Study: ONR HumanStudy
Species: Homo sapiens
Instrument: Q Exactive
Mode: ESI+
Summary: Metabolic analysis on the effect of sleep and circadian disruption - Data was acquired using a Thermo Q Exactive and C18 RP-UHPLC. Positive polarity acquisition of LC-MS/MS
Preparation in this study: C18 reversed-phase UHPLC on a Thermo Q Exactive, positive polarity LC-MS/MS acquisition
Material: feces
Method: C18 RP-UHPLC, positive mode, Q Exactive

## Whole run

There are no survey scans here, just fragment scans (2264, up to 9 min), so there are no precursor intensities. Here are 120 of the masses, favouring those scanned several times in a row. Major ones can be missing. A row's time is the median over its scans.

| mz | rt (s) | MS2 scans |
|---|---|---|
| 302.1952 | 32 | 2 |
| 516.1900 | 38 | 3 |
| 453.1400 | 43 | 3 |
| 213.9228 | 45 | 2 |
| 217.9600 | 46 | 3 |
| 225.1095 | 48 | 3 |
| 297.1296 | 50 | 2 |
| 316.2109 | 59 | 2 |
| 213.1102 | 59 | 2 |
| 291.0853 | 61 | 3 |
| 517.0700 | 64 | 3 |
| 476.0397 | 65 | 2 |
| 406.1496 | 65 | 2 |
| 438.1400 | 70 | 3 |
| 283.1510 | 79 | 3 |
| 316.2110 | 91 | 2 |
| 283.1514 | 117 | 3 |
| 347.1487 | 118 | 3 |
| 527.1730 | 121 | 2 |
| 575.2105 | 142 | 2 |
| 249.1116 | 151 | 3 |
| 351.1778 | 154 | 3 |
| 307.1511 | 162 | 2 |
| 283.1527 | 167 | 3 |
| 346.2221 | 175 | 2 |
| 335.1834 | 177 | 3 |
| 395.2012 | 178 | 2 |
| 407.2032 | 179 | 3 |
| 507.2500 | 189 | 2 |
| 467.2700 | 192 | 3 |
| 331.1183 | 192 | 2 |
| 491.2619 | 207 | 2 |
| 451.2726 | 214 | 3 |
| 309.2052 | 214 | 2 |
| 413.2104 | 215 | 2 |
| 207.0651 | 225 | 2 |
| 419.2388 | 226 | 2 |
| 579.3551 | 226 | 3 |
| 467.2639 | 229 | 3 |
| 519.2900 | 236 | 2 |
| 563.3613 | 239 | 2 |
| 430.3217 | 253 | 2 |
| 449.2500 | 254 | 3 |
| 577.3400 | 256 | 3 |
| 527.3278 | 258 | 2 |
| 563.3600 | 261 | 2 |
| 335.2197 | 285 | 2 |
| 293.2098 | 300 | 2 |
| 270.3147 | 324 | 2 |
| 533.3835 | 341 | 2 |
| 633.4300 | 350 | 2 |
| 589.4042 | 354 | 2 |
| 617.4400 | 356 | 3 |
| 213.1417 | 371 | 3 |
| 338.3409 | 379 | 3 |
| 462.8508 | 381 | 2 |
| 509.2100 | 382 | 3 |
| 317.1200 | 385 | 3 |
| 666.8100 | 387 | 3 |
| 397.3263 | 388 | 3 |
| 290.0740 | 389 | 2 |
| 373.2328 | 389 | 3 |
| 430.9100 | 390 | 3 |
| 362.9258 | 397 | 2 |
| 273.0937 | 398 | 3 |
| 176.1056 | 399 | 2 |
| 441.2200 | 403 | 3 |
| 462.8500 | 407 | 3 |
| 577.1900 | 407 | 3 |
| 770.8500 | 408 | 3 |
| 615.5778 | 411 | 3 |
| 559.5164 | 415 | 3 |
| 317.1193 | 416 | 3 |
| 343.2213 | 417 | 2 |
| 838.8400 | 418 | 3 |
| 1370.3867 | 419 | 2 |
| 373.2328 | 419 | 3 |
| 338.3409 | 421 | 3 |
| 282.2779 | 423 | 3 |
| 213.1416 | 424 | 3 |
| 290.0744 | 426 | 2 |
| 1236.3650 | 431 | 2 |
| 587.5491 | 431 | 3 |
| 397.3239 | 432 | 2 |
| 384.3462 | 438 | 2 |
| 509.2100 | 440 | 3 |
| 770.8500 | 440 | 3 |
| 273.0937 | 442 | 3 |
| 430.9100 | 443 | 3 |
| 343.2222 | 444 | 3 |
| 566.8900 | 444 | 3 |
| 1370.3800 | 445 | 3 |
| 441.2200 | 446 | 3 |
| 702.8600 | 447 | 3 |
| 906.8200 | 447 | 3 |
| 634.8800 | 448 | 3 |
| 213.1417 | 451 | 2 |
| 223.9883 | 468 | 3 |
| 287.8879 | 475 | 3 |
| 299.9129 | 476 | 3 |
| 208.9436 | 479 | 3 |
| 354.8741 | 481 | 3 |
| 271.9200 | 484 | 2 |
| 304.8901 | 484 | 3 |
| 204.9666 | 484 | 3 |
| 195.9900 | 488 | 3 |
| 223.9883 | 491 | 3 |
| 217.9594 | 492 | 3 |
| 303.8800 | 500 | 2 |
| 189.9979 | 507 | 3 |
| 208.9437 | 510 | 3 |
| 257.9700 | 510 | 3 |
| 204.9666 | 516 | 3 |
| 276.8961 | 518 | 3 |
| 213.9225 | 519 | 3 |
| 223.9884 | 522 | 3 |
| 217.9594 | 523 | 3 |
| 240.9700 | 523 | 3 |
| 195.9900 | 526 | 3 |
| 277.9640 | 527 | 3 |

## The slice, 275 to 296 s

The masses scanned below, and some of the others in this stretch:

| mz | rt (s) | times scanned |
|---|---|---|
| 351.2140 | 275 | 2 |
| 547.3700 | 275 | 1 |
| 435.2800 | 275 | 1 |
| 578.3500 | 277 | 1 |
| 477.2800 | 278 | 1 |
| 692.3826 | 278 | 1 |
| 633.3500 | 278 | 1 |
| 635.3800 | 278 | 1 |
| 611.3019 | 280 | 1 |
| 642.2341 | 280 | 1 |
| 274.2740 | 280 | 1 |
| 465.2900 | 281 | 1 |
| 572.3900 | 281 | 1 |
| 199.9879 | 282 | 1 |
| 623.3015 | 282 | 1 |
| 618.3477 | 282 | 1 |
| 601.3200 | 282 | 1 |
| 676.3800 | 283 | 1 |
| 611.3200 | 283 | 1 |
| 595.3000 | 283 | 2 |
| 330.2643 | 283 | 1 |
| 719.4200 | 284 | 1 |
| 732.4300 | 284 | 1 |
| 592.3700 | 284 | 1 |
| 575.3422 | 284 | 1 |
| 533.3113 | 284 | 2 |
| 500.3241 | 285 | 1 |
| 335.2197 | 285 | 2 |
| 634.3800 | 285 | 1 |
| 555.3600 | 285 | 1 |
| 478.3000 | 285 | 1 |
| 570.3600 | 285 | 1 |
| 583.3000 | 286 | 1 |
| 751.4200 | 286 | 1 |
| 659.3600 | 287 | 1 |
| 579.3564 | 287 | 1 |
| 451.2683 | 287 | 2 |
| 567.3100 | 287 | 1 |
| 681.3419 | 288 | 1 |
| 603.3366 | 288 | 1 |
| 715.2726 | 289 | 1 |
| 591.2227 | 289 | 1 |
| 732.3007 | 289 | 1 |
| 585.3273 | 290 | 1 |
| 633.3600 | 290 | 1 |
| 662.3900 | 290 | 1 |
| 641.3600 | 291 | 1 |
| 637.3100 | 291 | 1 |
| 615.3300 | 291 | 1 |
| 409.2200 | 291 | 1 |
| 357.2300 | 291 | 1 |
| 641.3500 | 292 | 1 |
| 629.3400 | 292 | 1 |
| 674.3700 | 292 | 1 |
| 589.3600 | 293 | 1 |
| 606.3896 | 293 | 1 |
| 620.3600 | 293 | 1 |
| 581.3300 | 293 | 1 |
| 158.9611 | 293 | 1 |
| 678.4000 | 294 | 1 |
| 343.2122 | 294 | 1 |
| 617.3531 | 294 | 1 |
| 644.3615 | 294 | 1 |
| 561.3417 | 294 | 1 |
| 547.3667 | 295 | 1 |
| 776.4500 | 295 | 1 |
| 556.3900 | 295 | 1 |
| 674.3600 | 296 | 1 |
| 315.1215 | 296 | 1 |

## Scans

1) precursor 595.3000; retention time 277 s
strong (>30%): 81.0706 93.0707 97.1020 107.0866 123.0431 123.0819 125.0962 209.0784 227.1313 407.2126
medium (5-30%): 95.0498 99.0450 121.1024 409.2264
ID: Fragments with one fitting formula: 121.1024 C9H13+, 107.0866 C8H11+, 97.1020 C7H13+, 93.0707 C7H9+, 81.0706 C6H9+.

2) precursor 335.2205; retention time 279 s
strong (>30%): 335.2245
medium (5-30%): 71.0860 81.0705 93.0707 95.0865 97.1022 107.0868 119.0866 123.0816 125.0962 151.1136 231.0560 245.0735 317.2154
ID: The ion is C20H31O4+. A better scan would help confirm this.
Annotated peaks:
71.0860 C5H11+
81.0705 C6H9+
93.0707 C7H9+
95.0865 C7H11+
97.1022 C7H13+
107.0868 C8H11+
119.0866 C9H11+
335.2245 C20H31O4+ precursor

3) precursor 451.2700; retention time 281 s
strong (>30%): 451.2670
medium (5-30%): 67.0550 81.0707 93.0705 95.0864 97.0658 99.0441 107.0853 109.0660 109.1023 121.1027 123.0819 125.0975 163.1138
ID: Fragments with one fitting formula: 121.1027 C9H13+, 109.1023 C8H13+, 109.0660 C7H9O+, 95.0864 C7H11+, 93.0705 C7H9+, 81.0707 C6H9+, 67.0550 C5H7+. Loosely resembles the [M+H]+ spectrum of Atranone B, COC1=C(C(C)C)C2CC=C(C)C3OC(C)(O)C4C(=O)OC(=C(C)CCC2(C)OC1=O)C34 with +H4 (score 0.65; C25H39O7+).

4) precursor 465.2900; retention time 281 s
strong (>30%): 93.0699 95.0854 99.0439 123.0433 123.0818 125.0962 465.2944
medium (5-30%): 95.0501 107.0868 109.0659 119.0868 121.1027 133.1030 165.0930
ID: Fragments with one fitting formula: 121.1027 C9H13+, 107.0868 C8H11+.

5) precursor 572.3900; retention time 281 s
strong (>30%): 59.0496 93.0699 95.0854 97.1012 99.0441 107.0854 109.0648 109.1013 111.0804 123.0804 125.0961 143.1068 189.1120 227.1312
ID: Fragments with one fitting formula: 97.1012 C7H13+, 59.0496 C3H7O+. Formula candidates: C34H54NO6+, score 0.11.

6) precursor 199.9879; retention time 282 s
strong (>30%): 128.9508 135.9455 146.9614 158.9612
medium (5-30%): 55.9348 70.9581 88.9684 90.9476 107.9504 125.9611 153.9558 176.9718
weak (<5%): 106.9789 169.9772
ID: Likely inorganic or metal-containing ion.

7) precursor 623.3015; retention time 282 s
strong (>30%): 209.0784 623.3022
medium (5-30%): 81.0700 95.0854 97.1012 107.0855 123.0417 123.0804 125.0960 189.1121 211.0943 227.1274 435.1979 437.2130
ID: Ion formula probably C30H48NaO12+.
Annotated peaks:
81.0700 C6H9+
95.0854 C7H11+
97.1012 C7H13+
107.0855 C8H11+
123.0417 C5H8NaO2+
189.1121 C9H17O4+
209.0784 C9H14NaO4+
623.3022 C30H48NaO12+ precursor

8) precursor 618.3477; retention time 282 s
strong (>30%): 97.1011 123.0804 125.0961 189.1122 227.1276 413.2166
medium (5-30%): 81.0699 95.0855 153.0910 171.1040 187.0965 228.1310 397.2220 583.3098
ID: Ion formula probably C30H52NO12+. Another ion of the same compound would help confirm this.
Annotated peaks:
81.0699 C6H9+
95.0855 C7H11+
97.1011 C7H13+
153.0910 C9H13O2+
187.0965 C9H15O4+
189.1122 C9H17O4+
227.1276 C12H19O4+
397.2220 C21H33O7+
413.2166 C21H33O8+
583.3098 C30H47O11+

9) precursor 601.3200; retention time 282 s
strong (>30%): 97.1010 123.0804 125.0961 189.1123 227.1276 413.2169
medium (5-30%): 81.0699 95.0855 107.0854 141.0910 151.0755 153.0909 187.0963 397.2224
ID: Likely formula C30H48O12 ([M+H]+, ion C30H49O12+). A better scan would help confirm this.
Annotated peaks:
81.0699 C6H9+
95.0855 C7H11+
97.1010 C7H13+
107.0854 C8H11+
141.0910 C8H13O2+
151.0755 C9H11O2+
153.0909 C9H13O2+
187.0963 C9H15O4+
189.1123 C9H17O4+
227.1276 C12H19O4+
397.2224 C21H33O7+
413.2169 C21H33O8+

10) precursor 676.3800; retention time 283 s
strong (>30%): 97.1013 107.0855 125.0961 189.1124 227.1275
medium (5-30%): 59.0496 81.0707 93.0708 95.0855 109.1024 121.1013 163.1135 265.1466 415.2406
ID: Fragments with one fitting formula: 121.1013 C9H13+, 109.1024 C8H13+, 97.1013 C7H13+, 93.0708 C7H9+, 81.0707 C6H9+, 59.0496 C3H7O+. Formula candidates: C33H59NO11P+, score 0.09.

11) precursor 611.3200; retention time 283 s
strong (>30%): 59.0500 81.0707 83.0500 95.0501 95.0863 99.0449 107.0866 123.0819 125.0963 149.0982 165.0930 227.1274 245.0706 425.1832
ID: Fragments with one fitting formula: 107.0866 C8H11+, 95.0863 C7H11+, 81.0707 C6H9+, 59.0500 C3H7O+.

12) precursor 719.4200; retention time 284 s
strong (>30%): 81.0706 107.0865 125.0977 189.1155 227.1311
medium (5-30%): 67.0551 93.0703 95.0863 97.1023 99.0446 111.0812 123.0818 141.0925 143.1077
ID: Fragments with one fitting formula: 141.0925 C8H13O2+, 107.0865 C8H11+, 97.1023 C7H13+, 95.0863 C7H11+, 93.0703 C7H9+, 81.0706 C6H9+, 67.0551 C5H7+.

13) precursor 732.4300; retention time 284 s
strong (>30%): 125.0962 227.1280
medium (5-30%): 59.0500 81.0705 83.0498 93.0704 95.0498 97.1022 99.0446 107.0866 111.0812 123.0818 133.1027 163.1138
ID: Fragments with one fitting formula: 107.0866 C8H11+, 97.1022 C7H13+, 93.0704 C7H9+, 81.0705 C6H9+, 59.0500 C3H7O+. Formula candidates: C40H62NO11+, score 0.16.

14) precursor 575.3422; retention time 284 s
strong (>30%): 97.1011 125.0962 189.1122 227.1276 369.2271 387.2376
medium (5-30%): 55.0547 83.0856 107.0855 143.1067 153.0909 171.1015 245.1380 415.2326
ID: Ion formula probably C29H51O11+.
Annotated peaks:
55.0547 C4H7+
83.0856 C6H11+
97.1011 C7H13+
107.0855 C8H11+
143.1067 C8H15O2+
153.0909 C9H13O2+
171.1015 C9H15O3+
189.1122 C9H17O4+
227.1276 C12H19O4+
245.1380 C12H21O5+
369.2271 C20H33O6+
387.2376 C20H35O7+
415.2326 C21H35O8+

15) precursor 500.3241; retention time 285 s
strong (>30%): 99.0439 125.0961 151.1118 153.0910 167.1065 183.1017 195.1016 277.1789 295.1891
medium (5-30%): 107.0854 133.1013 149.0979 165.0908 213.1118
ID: Likely formula C26H42O8 ([M+NH4]+, ion C26H46NO8+). A better scan would help confirm this.
Annotated peaks:
99.0439 C5H7O2+
107.0854 C8H11+
133.1013 C10H13+
151.1118 C10H15O+
153.0910 C9H13O2+
165.0908 C10H13O2+
167.1065 C10H15O2+
183.1017 C10H15O3+
195.1016 C11H15O3+
213.1118 C11H17O4+
277.1789 C17H25O3+
295.1891 C17H27O4+

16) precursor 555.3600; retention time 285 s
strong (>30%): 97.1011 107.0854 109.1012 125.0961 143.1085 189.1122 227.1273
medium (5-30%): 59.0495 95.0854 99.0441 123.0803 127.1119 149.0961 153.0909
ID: Fragments with one fitting formula: 97.1011 C7H13+, 59.0495 C3H7O+.

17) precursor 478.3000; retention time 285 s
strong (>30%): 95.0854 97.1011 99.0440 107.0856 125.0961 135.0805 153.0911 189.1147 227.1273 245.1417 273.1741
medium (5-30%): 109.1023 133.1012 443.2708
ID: Ion formula probably C23H44NO9+.
Annotated peaks:
95.0854 C7H11+
97.1011 C7H13+
99.0440 C5H7O2+
107.0856 C8H11+
109.1023 C8H13+
133.1012 C10H13+
135.0805 C9H11O+
153.0911 C9H13O2+
227.1273 C12H19O4+

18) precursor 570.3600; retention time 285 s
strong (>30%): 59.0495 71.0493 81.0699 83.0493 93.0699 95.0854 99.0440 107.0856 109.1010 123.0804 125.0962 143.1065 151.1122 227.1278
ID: Fragments with one fitting formula: 59.0495 C3H7O+. Formula candidates: C30H52NO9+, score 0.16.

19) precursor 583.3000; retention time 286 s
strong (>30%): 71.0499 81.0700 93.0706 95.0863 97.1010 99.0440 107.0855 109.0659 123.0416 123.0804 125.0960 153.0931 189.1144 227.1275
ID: Fragments with one fitting formula: 97.1010 C7H13+, 95.0863 C7H11+, 93.0706 C7H9+.

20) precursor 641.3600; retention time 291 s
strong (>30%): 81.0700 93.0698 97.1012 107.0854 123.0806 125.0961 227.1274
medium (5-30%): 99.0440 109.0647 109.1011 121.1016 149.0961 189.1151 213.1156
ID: Fragments with one fitting formula: 121.1016 C9H13+, 97.1012 C7H13+.

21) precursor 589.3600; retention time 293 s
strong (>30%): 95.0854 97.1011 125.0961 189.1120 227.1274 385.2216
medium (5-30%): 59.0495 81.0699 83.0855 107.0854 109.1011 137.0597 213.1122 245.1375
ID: Ion formula probably C30H53O11+. Another ion of the same compound would help confirm this.
Annotated peaks:
59.0495 C3H7O+
81.0699 C6H9+
83.0855 C6H11+
95.0854 C7H11+
97.1011 C7H13+
107.0854 C8H11+
109.1011 C8H13+
137.0597 C8H9O2+
189.1120 C9H17O4+
213.1122 C11H17O4+
227.1274 C12H19O4+
245.1375 C12H21O5+
385.2216 C20H33O7+

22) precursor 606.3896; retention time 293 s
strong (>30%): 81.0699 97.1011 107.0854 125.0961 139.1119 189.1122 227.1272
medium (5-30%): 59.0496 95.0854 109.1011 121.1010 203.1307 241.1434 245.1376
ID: Ion formula probably C30H56NO11+.
Annotated peaks:
59.0496 C3H7O+
81.0699 C6H9+
95.0854 C7H11+
97.1011 C7H13+
107.0854 C8H11+
109.1011 C8H13+
121.1010 C9H13+
139.1119 C9H15O+
189.1122 C9H17O4+
227.1272 C12H19O4+
241.1434 C13H21O4+
245.1376 C12H21O5+

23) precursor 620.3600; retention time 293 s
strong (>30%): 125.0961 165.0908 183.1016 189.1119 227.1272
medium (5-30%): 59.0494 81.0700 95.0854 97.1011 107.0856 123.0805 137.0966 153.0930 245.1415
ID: Ion formula probably C30H54NO12+.
Annotated peaks:
59.0494 C3H7O+
81.0700 C6H9+
95.0854 C7H11+
97.1011 C7H13+
107.0856 C8H11+
137.0966 C9H13O+
165.0908 C10H13O2+
183.1016 C10H15O3+
189.1119 C9H17O4+
227.1272 C12H19O4+

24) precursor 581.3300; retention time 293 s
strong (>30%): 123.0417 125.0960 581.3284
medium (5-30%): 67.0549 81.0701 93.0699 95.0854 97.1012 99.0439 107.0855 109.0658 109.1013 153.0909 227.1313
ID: Fragments with one fitting formula: 97.1012 C7H13+, 81.0701 C6H9+, 67.0549 C5H7+.

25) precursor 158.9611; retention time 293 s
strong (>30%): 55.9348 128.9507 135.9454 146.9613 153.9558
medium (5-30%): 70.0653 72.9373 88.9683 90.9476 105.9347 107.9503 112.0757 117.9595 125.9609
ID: Likely inorganic or metal-containing ion.

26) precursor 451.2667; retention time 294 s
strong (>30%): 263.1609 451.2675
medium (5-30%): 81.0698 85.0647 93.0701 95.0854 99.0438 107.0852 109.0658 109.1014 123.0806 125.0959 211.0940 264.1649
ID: Fragments with one fitting formula: 109.1014 C8H13+, 93.0701 C7H9+.

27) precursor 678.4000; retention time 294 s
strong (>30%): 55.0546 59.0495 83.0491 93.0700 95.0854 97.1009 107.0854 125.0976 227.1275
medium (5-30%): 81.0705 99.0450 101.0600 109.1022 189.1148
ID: Ion formula probably C33H60NO13+. This spectrum alone may not be enough to confirm it.
Annotated peaks:
55.0546 C4H7+
59.0495 C3H7O+
81.0705 C6H9+
83.0491 C5H7O+
93.0700 C7H9+
95.0854 C7H11+
97.1009 C7H13+
99.0450 C5H7O2+
101.0600 C5H9O2+
107.0854 C8H11+
109.1022 C8H13+
227.1275 C12H19O4+

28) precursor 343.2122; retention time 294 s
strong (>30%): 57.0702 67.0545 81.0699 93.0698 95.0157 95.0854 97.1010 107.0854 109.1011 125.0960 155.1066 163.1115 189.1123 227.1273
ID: Likely formula C18H30O6 ([M+H]+, ion C18H31O6+).
Annotated peaks:
57.0702 C4H9+
67.0545 C5H7+
81.0699 C6H9+
93.0698 C7H9+
95.0854 C7H11+
97.1010 C7H13+
107.0854 C8H11+
109.1011 C8H13+
155.1066 C9H15O2+
163.1115 C11H15O+
189.1123 C9H17O4+
227.1273 C12H19O4+

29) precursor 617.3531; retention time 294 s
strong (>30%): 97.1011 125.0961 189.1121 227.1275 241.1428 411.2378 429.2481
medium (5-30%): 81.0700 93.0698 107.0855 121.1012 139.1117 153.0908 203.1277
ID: Fragments with one fitting formula: 97.1011 C7H13+. Formula candidates: C31H53O12+, score 0.11.

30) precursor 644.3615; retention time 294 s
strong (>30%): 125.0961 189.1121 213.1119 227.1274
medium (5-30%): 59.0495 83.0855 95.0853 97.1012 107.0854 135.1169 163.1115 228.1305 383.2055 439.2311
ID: Fragments with one fitting formula: 97.1012 C7H13+, 83.0855 C6H11+, 59.0495 C3H7O+. Formula candidates: C32H54NO12+, score 0.13.

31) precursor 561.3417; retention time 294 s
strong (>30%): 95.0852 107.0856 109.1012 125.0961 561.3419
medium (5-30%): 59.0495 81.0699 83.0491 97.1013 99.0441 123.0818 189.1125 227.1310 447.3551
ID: Fragments with one fitting formula: 97.1013 C7H13+, 59.0495 C3H7O+.

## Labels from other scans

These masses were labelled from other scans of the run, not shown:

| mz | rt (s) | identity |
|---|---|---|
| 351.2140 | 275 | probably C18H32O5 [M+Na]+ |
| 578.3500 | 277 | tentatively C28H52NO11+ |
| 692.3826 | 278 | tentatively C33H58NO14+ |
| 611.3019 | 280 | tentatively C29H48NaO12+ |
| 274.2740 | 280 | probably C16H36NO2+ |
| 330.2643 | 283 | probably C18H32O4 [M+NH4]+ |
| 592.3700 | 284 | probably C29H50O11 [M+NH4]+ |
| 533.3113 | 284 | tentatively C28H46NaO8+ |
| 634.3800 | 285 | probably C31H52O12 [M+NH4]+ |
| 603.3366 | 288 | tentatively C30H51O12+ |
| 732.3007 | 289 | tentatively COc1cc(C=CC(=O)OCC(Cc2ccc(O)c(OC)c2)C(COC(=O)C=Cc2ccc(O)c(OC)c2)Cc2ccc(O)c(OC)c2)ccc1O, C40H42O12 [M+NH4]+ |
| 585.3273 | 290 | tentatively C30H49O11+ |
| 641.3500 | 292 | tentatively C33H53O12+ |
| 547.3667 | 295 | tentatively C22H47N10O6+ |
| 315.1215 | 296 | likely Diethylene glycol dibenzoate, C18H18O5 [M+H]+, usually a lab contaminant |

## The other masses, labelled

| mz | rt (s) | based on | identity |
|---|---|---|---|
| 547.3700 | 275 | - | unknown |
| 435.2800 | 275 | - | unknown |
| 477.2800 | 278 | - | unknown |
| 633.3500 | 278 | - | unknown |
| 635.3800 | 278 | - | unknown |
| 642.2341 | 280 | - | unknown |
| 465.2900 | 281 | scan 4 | unknown |
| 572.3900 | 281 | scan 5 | unknown |
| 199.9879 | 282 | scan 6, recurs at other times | probably an inorganic or metal-containing ion (perhaps background, or a peak's tail) |
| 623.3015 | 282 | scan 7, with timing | probably [M+Na]+ of the molecule that gives 601.3200 (C30H48O12) |
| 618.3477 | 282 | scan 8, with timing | probably [M+NH4]+ of the molecule that gives 601.3200 (C30H48O12) |
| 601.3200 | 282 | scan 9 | probably C30H48O12 [M+H]+ |
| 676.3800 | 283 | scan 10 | unknown |
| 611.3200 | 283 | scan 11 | unknown |
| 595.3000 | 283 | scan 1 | unknown |
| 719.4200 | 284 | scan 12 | unknown |
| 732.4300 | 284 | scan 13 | unknown |
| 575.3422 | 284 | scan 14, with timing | probably [M+H]+ of the molecule that gives 592.3700 (C29H50O11) |
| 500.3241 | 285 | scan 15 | probably C26H42O8 [M+NH4]+ |
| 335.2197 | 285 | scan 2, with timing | probably C20H31O4+, though it may just be [M+Na]+ of the molecule that gives 330.2643 (C18H32O4) |
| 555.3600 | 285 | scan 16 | unknown |
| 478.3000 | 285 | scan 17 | tentatively C23H44NO9+ |
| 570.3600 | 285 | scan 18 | unknown |
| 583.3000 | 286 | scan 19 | unknown |
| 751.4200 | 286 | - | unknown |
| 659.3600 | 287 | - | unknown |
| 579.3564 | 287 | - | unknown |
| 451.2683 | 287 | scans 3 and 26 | unknown |
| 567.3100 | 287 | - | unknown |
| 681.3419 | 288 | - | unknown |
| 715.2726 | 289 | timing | probably [M+H]+ of the molecule that gives 732.3007 (C40H42O12) |
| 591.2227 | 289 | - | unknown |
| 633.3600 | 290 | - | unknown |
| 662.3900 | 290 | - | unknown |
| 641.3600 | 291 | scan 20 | unknown |
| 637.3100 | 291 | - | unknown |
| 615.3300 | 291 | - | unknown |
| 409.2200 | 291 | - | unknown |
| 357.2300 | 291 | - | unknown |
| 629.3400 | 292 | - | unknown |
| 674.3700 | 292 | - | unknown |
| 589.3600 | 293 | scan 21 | tentatively C30H53O11+ |
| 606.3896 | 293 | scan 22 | tentatively C30H56NO11+ |
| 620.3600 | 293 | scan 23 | tentatively C30H54NO12+ |
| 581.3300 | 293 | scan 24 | unknown |
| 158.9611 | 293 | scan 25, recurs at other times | probably an inorganic or metal-containing ion (perhaps background, or a peak's tail) |
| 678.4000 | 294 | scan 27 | tentatively C33H60NO13+ |
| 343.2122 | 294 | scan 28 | probably C18H30O6 [M+H]+ |
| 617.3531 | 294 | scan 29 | unknown |
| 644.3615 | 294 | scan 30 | unknown |
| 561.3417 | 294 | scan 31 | unknown |
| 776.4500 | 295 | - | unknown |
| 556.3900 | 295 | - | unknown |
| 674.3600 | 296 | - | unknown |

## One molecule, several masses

- At 282 s, 3 masses probably come from one molecule, C30H48O12: 601.3200 [M+H]+, 623.3015 [M+Na]+ and 618.3477 [M+NH4]+.
- At 284 s, 2 masses probably come from one molecule, C29H50O11: 592.3700 [M+NH4]+ and 575.3422 [M+H]+.
- At 289 s, 2 masses probably come from one molecule, tentatively COc1cc(C=CC(=O)OCC(Cc2ccc(O)c(OC)c2)C(COC(=O)C=Cc2ccc(O)c(OC)c2)Cc2ccc(O)c(OC)c2)ccc1O (C40H42O12): 732.3007 [M+NH4]+ and 715.2726 [M+H]+.